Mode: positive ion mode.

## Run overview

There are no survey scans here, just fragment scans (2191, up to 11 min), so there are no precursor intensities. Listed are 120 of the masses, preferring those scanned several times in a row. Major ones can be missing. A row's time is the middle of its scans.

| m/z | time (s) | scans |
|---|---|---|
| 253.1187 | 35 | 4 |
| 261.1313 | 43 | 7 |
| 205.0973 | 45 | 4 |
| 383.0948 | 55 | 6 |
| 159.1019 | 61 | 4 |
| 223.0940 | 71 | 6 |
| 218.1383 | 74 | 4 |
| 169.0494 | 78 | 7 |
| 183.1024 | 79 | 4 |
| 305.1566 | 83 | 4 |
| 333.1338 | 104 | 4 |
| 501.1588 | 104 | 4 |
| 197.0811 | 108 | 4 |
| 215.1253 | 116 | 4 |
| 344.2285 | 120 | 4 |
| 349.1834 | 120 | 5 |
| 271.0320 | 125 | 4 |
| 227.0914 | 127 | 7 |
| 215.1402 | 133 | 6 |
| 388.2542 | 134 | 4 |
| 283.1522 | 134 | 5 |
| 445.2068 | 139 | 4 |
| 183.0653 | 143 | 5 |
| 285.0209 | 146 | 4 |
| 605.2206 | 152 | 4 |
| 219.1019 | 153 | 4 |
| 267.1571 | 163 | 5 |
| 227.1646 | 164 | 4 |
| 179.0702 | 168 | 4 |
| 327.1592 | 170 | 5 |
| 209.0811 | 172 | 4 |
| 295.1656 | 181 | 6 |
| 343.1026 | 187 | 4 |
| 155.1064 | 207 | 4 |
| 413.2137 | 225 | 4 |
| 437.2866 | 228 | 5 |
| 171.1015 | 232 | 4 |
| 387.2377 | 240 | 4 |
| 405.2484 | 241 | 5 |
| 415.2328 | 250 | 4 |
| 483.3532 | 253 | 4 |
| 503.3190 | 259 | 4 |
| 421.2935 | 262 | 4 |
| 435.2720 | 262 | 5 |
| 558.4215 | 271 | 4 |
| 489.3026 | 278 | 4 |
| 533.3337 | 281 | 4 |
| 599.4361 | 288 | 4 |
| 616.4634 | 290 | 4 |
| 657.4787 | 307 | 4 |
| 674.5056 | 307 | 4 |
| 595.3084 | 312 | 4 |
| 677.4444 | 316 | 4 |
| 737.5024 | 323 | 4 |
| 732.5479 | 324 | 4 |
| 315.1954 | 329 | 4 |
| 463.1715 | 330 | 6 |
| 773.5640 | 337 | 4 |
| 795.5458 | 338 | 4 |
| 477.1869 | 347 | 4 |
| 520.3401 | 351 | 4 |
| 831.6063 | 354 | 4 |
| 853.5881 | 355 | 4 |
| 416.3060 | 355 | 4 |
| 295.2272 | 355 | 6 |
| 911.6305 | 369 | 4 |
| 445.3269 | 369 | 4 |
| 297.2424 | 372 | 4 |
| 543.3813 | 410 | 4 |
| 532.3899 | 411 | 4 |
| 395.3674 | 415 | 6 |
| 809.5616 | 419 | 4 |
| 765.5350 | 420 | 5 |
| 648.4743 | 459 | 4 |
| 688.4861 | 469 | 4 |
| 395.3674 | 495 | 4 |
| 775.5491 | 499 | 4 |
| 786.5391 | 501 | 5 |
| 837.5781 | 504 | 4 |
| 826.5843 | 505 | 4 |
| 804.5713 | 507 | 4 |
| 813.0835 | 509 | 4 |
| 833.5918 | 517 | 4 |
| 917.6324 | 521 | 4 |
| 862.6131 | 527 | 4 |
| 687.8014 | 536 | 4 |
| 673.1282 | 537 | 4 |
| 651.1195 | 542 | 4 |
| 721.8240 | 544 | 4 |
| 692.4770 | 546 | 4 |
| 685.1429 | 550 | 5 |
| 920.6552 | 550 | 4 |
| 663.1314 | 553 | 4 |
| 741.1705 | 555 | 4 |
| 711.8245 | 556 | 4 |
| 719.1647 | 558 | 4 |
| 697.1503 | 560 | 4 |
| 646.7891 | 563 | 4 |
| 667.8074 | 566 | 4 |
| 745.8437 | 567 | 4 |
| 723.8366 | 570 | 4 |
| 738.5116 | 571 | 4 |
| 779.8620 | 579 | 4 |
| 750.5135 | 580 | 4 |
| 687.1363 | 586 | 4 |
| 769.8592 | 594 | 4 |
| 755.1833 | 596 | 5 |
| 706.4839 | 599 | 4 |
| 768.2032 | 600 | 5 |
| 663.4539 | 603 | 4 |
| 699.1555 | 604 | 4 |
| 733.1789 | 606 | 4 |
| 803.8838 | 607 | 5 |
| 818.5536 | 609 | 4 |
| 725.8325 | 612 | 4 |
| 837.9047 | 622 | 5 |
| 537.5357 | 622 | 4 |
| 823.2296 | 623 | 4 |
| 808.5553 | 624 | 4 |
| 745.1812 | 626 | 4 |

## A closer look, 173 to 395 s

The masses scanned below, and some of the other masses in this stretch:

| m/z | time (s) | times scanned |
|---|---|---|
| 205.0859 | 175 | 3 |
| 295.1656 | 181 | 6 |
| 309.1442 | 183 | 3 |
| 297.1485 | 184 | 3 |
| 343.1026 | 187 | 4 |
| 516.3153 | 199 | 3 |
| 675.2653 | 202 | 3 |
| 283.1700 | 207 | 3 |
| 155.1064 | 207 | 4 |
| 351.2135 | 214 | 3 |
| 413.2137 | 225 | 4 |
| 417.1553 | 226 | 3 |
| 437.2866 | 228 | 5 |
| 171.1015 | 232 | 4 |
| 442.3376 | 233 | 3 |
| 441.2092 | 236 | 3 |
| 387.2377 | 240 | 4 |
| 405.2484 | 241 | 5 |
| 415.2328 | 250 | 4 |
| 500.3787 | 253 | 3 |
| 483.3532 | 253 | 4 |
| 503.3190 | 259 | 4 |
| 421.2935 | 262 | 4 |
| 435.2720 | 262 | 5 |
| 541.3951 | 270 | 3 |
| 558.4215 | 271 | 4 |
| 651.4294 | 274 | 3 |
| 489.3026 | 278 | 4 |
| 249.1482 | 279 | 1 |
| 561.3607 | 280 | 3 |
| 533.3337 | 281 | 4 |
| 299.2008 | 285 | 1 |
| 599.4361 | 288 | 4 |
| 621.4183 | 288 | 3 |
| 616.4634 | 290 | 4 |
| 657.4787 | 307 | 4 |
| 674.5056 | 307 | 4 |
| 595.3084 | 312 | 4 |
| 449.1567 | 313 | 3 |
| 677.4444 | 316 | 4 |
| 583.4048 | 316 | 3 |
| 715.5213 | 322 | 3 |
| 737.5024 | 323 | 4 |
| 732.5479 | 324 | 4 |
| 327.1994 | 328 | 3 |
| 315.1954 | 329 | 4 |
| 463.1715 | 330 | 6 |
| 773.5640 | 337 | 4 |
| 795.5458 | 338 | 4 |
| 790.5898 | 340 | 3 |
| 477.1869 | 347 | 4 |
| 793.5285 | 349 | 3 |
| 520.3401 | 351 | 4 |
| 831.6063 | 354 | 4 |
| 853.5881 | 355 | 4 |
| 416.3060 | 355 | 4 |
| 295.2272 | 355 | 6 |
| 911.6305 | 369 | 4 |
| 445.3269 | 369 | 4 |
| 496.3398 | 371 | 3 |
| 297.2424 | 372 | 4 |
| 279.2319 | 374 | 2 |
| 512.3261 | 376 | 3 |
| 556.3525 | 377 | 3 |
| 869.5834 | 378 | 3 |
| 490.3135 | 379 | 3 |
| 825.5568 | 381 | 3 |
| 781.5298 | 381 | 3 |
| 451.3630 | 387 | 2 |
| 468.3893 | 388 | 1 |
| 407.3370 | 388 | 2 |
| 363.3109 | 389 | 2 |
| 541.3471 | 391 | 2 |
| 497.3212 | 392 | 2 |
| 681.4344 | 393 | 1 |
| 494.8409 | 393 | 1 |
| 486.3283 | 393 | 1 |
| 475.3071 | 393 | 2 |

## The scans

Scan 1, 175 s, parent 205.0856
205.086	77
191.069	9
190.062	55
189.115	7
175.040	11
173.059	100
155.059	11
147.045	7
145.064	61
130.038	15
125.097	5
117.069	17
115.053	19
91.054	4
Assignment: Ion formula C12H13O3+; adduct and structure open. Confidence 1.00.
Peaks:
m/z 91.054 C7H7+
m/z 115.053 C9H7+ loss of C3H6O3
m/z 117.069 C9H9+ loss of C3H4O3
m/z 145.064 C10H9O+ loss of C2H4O2
m/z 173.059 C11H9O2+ loss of CH4O
m/z 190.062 C11H10O3+•
m/z 191.069 C11H11O3+ loss of CH2
m/z 205.086 C12H13O3+ precursor

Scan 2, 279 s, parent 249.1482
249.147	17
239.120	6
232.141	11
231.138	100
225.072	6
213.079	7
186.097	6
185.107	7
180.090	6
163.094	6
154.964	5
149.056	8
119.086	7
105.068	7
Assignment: Ion formula C15H21O3+; adduct and structure open. Confidence 1.00.
Peaks:
m/z 119.086 C9H11+
m/z 231.138 C15H19O2+ loss of H2O
m/z 249.147 C15H21O3+ precursor

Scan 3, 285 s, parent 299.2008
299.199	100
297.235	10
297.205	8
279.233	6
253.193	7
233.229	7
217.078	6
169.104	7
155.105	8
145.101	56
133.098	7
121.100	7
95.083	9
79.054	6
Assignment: Ion formula C20H27O2+; adduct and structure open. Confidence 0.92.
Peaks:
m/z 79.054 C6H7+
m/z 121.100 C9H13+
m/z 145.101 C11H13+
m/z 155.105 C9H15O2+
m/z 299.199 C20H27O2+ precursor

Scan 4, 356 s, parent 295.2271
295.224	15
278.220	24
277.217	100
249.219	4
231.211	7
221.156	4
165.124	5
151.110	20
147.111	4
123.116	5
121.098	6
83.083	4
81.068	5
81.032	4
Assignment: Ion C18H31O3+, likely [M+H]+ of C18H30O3; structure open. Confidence 0.90.
Peaks:
m/z 123.116 C9H15+
m/z 231.211 C17H27+ loss of CH2O2 + H2O
m/z 277.217 C18H29O2+ loss of H2O
m/z 295.224 C18H31O3+ precursor

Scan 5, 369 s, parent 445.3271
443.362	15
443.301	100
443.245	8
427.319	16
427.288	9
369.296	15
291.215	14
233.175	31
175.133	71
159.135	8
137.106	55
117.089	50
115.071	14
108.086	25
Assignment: Not annotated.

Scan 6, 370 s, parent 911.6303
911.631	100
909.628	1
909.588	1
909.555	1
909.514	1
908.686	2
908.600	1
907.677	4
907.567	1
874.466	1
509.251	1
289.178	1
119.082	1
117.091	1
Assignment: Best ion formula, uncertain: C45H92NaO16+. Another ion of the same compound would help confirm this.

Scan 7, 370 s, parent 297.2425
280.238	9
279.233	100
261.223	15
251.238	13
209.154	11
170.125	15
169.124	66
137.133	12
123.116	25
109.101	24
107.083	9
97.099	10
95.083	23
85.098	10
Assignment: Ion formula C18H33O3+; adduct and structure open. A better scan would help confirm this.

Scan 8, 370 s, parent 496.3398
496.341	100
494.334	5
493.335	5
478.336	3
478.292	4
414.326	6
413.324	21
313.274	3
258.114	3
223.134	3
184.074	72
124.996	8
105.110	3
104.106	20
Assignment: Lipid: LPC 16:0 (C24H50NO7P, [M+H]+).
Peaks:
m/z 104.106 C5H14NO+
m/z 184.074 C5H15NO4P+
m/z 313.274 C19H37O3+
m/z 496.341 C24H51NO7P+ precursor

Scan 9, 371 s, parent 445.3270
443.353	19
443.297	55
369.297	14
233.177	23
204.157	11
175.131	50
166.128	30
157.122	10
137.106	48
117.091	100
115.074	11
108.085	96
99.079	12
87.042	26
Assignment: By mass alone: 117.091 C6H13O2+.

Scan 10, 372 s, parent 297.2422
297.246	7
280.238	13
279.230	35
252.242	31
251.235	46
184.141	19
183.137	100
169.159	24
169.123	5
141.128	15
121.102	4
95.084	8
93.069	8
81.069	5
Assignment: Ion formula C18H33O3+; adduct and structure open. A better scan would help confirm this. Confidence 0.97.
Peaks:
m/z 81.069 C6H9+
m/z 93.069 C7H9+
m/z 183.137 C11H19O2+
m/z 279.230 C18H31O2+ loss of H2O

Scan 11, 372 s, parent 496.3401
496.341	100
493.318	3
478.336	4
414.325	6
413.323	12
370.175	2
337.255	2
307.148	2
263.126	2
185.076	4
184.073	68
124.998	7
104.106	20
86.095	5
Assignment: LPC 16:0, C24H50NO7P, [M+H]+; lysophosphatidylcholine by its class-specific fragments.
Peaks:
m/z 104.106 C5H14NO+
m/z 184.073 C5H15NO4P+
m/z 496.341 C24H51NO7P+ precursor

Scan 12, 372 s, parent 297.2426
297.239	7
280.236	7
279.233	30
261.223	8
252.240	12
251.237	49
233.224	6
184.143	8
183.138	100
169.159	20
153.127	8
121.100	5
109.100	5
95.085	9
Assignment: Ion C18H33O3+, likely [M+H]+ of C18H32O3; structure open. Confidence 0.83.
Peaks:
m/z 95.085 C7H11+
m/z 109.100 C8H13+
m/z 121.100 C9H13+
m/z 153.127 C10H17O+
m/z 169.159 C11H21O+
m/z 183.138 C11H19O2+
m/z 251.237 C17H31O+ loss of CH2O2
m/z 297.239 C18H33O3+ precursor

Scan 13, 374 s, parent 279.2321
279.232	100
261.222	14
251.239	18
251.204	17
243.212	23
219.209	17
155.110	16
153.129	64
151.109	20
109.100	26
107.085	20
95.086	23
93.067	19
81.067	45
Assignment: Ion formula C18H31O2+; adduct and structure open.

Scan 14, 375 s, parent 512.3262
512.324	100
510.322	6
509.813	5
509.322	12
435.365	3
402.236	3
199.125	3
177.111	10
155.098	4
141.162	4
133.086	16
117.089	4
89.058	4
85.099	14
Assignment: By mass alone: 133.086 C6H13O3+.

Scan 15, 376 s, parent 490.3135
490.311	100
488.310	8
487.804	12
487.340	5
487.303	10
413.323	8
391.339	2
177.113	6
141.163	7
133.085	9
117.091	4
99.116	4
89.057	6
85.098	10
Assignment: By mass alone: 141.163 C10H21+, 117.091 C6H13O2+.

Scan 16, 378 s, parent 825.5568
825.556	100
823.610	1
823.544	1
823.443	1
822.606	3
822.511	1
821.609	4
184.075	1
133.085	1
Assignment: Best ion formula, uncertain: C40H82NaO15+. Another ion of the same compound would help confirm this.

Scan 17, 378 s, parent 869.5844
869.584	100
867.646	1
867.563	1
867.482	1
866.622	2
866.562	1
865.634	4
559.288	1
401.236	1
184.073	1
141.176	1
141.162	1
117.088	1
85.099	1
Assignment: Best ion formula, uncertain: C42H86NaO16+. Another ion of the same compound would help confirm this.

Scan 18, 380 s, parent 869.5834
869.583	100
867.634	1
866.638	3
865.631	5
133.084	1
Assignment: Best ion formula, uncertain: C42H86NaO16+. Another ion of the same compound would help confirm this.

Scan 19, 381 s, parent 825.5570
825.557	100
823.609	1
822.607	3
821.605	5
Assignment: Best ion formula, uncertain: C40H82NaO15+. Another ion of the same compound would help confirm this.

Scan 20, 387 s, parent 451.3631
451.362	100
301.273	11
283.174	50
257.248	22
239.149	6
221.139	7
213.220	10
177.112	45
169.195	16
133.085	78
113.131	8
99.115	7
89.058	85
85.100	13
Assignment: Ion C24H51O7+, likely [M+H]+ of C24H50O7; structure open. Confidence 0.99. Likely class: Organooxygen compounds.
Peaks:
m/z 113.131 C8H17+
m/z 169.195 C12H25+
m/z 213.220 C14H29O+
m/z 239.149 C10H23O6+
m/z 257.248 C16H33O2+
m/z 283.174 C12H27O7+
m/z 301.273 C18H37O3+
m/z 451.362 C24H51O7+ precursor
Ranked candidates for C24H50O7 [M+H]+:
Hexaethylene glycol monododecyl ether, CCCCCCCCCCCCOCCOCCOCCOCCOCCOCCO (0.46)
something else (0.54)

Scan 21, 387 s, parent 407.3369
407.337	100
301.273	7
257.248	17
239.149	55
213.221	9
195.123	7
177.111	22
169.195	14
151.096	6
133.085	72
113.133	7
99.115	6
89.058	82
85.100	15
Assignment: C22H46O6, seen as [M+H]+. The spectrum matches Laureth-5, O(CCO)CCOCCOCCOCCOCCCCCCCCCCCC (MSI level 2). Chain, branch and double-bond positions are not determined.
Peaks:
m/z 113.133 C8H17+
m/z 151.096 C6H15O4+
m/z 169.195 C12H25+
m/z 195.123 C8H19O5+
m/z 239.149 C10H23O6+
m/z 407.337 C22H47O6+ precursor

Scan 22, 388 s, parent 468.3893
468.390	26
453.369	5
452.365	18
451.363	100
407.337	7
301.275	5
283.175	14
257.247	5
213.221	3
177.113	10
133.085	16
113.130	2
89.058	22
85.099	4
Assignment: Appears at about the same time as scan 20, and together they fit one molecule, C24H50O7, as [M+H]+ there and [M+NH4]+ here. Tentatively Hexaethylene glycol monododecyl ether, CCCCCCCCCCCCOCCOCCOCCOCCOCCOCCO or a related isomer (C24H50O7, [M+NH4]+). Another ion of the same compound would help confirm this. Confidence 0.56.
Peaks:
m/z 257.247 C16H33O2+
m/z 283.175 C12H27O7+
m/z 407.337 C22H47O6+ loss of C2H7NO
m/z 451.363 C24H51O7+ loss of NH3
m/z 468.390 C24H54NO7+ precursor

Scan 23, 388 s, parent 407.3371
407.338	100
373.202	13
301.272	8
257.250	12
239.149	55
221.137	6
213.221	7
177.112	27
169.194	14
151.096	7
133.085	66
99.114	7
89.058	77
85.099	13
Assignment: Ion formula C22H47O6+; adduct and structure open. A better scan would help confirm this. Confidence 0.96.
Peaks:
m/z 151.096 C6H15O4+
m/z 169.194 C12H25+
m/z 213.221 C14H29O+
m/z 239.149 C10H23O6+
m/z 301.272 C18H37O3+
m/z 407.338 C22H47O6+ precursor

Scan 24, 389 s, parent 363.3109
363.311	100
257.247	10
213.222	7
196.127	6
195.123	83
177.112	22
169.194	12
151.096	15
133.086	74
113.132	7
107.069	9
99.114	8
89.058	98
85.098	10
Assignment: Ion formula C20H43O5+; adduct and structure open. Confidence 1.00. Likely class: Organooxygen compounds.
Peaks:
m/z 107.069 C4H11O3+
m/z 113.132 C8H17+
m/z 151.096 C6H15O4+
m/z 169.194 C12H25+
m/z 195.123 C8H19O5+
m/z 257.247 C16H33O2+
m/z 363.311 C20H43O5+ precursor

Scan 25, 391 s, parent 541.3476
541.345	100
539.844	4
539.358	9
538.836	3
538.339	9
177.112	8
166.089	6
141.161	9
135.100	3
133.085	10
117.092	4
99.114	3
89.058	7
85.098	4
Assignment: Unknown.

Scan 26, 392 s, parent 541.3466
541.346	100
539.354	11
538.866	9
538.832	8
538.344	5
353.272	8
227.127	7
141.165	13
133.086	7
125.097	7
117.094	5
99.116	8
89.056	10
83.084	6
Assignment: By mass alone: 133.086 C6H13O3+, 99.116 C7H15+.

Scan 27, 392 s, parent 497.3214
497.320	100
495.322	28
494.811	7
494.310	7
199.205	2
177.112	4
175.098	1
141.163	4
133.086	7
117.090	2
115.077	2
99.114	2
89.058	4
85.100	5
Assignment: By mass alone: 141.163 C10H21+, 133.086 C6H13O3+.

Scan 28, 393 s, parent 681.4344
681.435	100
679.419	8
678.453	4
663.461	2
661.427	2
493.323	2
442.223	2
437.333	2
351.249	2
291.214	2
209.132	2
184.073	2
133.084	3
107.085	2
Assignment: Neutral losses: HF to 661.427. By mass alone: 107.085 C8H11+.

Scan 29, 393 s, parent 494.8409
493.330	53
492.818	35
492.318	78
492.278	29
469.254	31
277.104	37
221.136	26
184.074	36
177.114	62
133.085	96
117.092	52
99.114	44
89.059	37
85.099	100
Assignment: By mass alone: 89.059 C4H9O2+.

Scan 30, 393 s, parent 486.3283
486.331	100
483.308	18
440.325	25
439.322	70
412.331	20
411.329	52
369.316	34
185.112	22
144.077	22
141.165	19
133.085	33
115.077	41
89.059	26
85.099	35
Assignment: Best ion formula, uncertain: C30H45O5+. The selected precursor is its M+1 isotope peak.

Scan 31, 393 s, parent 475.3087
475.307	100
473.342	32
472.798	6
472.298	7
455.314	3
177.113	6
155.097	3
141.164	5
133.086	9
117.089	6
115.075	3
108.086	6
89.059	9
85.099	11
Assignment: By mass alone: 141.164 C10H21+, 133.086 C6H13O3+, 89.059 C4H9O2+.

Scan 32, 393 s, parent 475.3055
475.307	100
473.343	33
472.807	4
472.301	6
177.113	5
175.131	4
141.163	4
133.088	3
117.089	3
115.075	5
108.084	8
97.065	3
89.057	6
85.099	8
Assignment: By mass alone: 141.163 C10H21+, 97.065 C6H9O+.

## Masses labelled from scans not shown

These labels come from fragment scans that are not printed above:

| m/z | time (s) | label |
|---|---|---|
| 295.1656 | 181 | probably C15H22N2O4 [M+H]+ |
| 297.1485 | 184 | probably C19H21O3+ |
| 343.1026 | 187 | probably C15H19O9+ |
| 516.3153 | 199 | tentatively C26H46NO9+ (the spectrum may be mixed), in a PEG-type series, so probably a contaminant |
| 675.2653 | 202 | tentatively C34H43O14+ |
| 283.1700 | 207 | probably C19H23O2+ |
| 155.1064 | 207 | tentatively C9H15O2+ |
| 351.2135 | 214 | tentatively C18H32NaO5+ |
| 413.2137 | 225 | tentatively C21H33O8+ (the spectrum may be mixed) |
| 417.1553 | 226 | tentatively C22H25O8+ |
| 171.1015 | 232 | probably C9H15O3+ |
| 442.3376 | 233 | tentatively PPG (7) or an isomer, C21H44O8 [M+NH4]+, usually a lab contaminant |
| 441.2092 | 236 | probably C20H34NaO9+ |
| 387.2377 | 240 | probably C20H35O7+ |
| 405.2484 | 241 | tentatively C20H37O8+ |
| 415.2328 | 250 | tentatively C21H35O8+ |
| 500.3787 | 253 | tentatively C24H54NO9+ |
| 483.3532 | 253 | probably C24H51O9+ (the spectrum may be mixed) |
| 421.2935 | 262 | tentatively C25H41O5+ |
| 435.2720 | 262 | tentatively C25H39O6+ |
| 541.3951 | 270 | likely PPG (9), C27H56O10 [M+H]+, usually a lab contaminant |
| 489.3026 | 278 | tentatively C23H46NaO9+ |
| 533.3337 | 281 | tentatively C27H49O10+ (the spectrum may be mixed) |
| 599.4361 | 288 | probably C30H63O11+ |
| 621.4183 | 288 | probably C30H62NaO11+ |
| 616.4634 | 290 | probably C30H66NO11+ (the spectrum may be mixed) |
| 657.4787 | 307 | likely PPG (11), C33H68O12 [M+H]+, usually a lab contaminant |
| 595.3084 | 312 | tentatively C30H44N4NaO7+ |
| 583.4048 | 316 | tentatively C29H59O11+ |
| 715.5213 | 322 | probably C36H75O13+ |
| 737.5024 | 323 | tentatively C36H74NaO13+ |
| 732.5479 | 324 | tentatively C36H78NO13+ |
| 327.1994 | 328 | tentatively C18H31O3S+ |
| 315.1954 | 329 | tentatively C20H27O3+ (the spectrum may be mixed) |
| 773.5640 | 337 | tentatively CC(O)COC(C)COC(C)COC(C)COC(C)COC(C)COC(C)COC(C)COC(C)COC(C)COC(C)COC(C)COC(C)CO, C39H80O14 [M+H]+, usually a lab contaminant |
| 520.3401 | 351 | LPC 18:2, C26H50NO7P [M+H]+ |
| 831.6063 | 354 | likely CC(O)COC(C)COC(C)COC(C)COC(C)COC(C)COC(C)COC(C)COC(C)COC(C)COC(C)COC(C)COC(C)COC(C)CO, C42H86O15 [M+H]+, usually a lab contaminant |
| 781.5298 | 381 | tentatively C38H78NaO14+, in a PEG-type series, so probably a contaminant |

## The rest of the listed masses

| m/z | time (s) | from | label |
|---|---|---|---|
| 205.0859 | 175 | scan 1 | C12H13O3+ |
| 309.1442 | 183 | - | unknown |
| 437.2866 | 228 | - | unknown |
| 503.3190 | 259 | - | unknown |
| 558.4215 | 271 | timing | probably [M+NH4]+ of the molecule that gives 541.3951 (likely PPG (9)), usually a lab contaminant |
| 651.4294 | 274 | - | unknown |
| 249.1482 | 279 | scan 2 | C15H21O3+ |
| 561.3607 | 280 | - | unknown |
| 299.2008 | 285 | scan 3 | C20H27O2+ |
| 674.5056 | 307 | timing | probably [M+NH4]+ of the molecule that gives 657.4787 (likely PPG (11)), usually a lab contaminant |
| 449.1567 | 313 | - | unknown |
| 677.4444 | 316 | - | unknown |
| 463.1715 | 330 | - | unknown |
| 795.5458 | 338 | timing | probably [M+Na]+ of the molecule that gives 773.5640 (C39H80O14), usually a lab contaminant |
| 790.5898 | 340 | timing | probably [M+NH4]+ of the molecule that gives 773.5640 (C39H80O14), usually a lab contaminant |
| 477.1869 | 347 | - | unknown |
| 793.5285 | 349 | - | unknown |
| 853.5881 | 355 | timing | probably [M+Na]+ of the molecule that gives 831.6063 (C42H86O15), usually a lab contaminant |
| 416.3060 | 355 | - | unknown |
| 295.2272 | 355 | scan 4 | probably C18H30O3 [M+H]+ |
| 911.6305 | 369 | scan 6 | tentatively C45H92NaO16+ |
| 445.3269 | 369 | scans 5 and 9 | unknown |
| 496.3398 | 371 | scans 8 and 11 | LPC 16:0, C24H50NO7P [M+H]+ |
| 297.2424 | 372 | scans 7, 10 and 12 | probably C18H32O3 [M+H]+ |
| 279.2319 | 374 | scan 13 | probably C18H31O2+ |
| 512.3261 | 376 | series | probably an ethoxylated polymer, in a series with steps of C2H4O |
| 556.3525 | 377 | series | probably an ethoxylated polymer, in a series with steps of C2H4O |
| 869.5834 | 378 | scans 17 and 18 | tentatively C42H86NaO16+, in a PEG-type series, so probably a contaminant |
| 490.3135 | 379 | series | probably an ethoxylated polymer, in a series with steps of C2H4O |
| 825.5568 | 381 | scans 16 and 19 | tentatively C40H82NaO15+, in a PEG-type series, so probably a contaminant |
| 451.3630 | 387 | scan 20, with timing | probably [M+H]+ of the molecule that gives 468.3893 (tentatively Hexaethylene glycol monododecyl ether or an isomer), usually a lab contaminant |
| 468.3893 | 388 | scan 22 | tentatively Hexaethylene glycol monododecyl ether or an isomer, C24H50O7 [M+NH4]+, usually a lab contaminant |
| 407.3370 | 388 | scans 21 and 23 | putatively Laureth-5 or an isomer, C22H46O6 [M+H]+, usually a lab contaminant |
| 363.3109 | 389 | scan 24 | C20H43O5+, in a PEG-type series, so probably a contaminant |
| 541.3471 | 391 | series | probably an ethoxylated polymer, in a series with steps of C2H4O |
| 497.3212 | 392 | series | probably an ethoxylated polymer, in a series with steps of C2H4O |
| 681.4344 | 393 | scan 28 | unknown |
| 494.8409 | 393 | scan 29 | unknown |
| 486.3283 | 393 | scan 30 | perhaps an isotope peak of C30H45O5+ |
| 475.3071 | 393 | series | probably an ethoxylated polymer, in a series with steps of C2H4O |

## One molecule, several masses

- At 270 s, 2 masses probably come from one molecule, likely PPG (9) (C27H56O10), usually a lab contaminant: 541.3951 [M+H]+ and 558.4215 [M+NH4]+.
- At 307 s, 2 masses probably come from one molecule, likely PPG (11) (C33H68O12), usually a lab contaminant: 657.4787 [M+H]+ and 674.5056 [M+NH4]+.
- At 337 s, 3 masses probably come from one molecule, tentatively CC(O)COC(C)COC(C)COC(C)COC(C)COC(C)COC(C)COC(C)COC(C)COC(C)COC(C)COC(C)COC(C)CO (C39H80O14), usually a lab contaminant: 773.5640 [M+H]+, 795.5458 [M+Na]+ and 790.5898 [M+NH4]+.
- At 354 s, 2 masses probably come from one molecule, likely CC(O)COC(C)COC(C)COC(C)COC(C)COC(C)COC(C)COC(C)COC(C)COC(C)COC(C)COC(C)COC(C)COC(C)CO (C42H86O15), usually a lab contaminant: 831.6063 [M+H]+ and 853.5881 [M+Na]+.
- At 388 s, 2 masses probably come from one molecule, tentatively Hexaethylene glycol monododecyl ether or an isomer (C24H50O7), usually a lab contaminant: 468.3893 [M+NH4]+ and 451.3630 [M+H]+.